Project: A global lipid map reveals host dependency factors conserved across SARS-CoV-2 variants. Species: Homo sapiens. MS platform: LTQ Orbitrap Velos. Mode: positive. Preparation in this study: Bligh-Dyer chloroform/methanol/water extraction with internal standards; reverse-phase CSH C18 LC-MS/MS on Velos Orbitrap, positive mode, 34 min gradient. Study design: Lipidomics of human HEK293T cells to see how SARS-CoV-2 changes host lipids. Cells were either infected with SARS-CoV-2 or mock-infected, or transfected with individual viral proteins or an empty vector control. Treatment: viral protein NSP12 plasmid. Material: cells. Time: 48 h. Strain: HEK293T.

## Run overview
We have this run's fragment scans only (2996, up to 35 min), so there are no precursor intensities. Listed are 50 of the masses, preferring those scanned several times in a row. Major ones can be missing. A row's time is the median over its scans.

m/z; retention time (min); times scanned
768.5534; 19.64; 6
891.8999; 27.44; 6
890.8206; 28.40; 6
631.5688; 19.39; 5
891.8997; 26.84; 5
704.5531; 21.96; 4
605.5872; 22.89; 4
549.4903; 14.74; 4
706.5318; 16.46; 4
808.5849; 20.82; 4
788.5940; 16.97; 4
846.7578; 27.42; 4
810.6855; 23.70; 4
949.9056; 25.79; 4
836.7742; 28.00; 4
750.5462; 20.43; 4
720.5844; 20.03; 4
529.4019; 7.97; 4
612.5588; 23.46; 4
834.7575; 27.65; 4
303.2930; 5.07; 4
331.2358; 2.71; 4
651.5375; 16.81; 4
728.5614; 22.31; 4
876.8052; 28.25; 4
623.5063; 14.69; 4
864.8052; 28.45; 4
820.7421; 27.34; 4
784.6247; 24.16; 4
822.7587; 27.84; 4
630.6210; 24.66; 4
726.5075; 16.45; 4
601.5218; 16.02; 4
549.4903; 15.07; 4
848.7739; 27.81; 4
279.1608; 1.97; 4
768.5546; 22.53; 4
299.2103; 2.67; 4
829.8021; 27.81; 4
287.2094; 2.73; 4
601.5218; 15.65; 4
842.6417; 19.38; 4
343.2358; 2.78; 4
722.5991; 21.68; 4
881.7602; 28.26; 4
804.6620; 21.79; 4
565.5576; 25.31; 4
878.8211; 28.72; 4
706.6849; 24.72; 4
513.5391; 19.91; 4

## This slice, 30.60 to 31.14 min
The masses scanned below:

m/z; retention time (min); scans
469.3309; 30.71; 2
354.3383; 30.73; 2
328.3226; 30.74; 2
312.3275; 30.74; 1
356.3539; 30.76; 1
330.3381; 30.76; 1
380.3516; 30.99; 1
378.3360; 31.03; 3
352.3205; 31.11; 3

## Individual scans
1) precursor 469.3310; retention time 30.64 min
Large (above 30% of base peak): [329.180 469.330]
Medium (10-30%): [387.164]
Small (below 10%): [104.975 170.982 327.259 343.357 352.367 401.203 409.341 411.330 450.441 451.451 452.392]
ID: Best ion formula, uncertain: C28H46NaO4+. A better scan would help confirm this. Some main peaks are unassigned, so the spectrum may be mixed.

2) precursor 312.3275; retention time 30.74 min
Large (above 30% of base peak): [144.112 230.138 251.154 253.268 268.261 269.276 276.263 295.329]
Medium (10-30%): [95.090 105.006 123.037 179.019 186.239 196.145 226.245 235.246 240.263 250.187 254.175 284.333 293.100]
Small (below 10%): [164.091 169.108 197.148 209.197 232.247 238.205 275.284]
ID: Best ion formula, uncertain: C20H42NO+. Some main peaks are unassigned, so the spectrum may be mixed.

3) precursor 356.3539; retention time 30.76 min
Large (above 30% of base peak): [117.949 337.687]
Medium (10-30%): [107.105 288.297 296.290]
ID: Composition C22H46NO2+; not identified further. Some main peaks are unassigned, so the spectrum may be mixed.

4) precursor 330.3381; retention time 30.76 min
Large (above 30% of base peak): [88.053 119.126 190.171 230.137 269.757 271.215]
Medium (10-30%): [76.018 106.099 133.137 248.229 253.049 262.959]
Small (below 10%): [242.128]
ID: Best ion formula, uncertain: C20H44NO2+. Some main peaks are unassigned, so the spectrum may be mixed.

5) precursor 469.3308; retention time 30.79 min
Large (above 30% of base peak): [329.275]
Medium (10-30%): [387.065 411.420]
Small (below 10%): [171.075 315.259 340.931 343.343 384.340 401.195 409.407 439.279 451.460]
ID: Best ion formula, uncertain: C28H46NaO4+. A better scan would help confirm this. Some main peaks are unassigned, so the spectrum may be mixed.

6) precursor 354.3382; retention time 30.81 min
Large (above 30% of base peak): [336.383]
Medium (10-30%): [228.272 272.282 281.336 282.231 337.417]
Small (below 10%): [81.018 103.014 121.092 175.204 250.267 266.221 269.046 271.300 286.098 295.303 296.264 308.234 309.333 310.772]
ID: Best ion formula, uncertain: C22H44NO2+. Some main peaks are unassigned, so the spectrum may be mixed.

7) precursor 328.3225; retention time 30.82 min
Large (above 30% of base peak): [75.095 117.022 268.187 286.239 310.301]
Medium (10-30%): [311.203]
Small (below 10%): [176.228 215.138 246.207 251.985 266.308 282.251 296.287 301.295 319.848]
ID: Composition C20H42NO2+; not identified further. Some main peaks are unassigned, so the spectrum may be mixed.

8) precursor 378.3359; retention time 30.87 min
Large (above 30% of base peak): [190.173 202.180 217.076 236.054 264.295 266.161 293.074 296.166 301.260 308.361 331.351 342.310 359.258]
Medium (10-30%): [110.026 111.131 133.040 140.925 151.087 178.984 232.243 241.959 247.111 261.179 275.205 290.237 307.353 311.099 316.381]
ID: Best ion formula, uncertain: C22H45NNaO2+. Another ion of the same compound would help confirm this. Some main peaks are unassigned, so the spectrum may be mixed.

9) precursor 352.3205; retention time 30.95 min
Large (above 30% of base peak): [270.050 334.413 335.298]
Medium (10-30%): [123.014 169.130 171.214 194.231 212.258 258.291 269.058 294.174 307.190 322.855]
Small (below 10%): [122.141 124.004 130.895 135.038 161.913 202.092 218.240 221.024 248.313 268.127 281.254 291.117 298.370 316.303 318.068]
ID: Composition C20H43NNaO2+; not identified further. Another ion of the same compound would help confirm this. Some main peaks are unassigned, so the spectrum may be mixed.

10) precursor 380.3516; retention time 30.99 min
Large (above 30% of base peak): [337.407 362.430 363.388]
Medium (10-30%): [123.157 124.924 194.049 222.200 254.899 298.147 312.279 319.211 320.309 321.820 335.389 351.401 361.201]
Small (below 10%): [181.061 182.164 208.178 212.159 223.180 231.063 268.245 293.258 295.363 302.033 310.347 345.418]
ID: Best ion formula, uncertain: C22H47NNaO2+. Another ion of the same compound would help confirm this.

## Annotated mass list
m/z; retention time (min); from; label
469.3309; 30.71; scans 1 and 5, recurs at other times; tentatively C28H46NaO4+ (the spectrum may be mixed) (perhaps background, or a peak's tail)
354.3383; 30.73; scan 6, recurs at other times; tentatively C22H44NO2+ (the spectrum may be mixed) (perhaps background, or a peak's tail)
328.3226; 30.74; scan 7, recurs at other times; probably C20H42NO2+ (the spectrum may be mixed) (perhaps background, or a peak's tail)
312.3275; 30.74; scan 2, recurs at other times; tentatively C20H42NO+ (the spectrum may be mixed) (perhaps background, or a peak's tail)
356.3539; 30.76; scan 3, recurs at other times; probably C22H46NO2+ (the spectrum may be mixed) (perhaps background, or a peak's tail)
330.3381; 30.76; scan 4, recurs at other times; tentatively C20H44NO2+ (the spectrum may be mixed) (perhaps background, or a peak's tail)
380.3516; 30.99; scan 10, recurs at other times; tentatively C22H47NNaO2+ (perhaps background, or a peak's tail)
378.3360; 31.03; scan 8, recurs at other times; tentatively C22H45NNaO2+ (the spectrum may be mixed) (perhaps background, or a peak's tail)
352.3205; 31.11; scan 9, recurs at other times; probably C20H43NNaO2+ (the spectrum may be mixed) (perhaps background, or a peak's tail)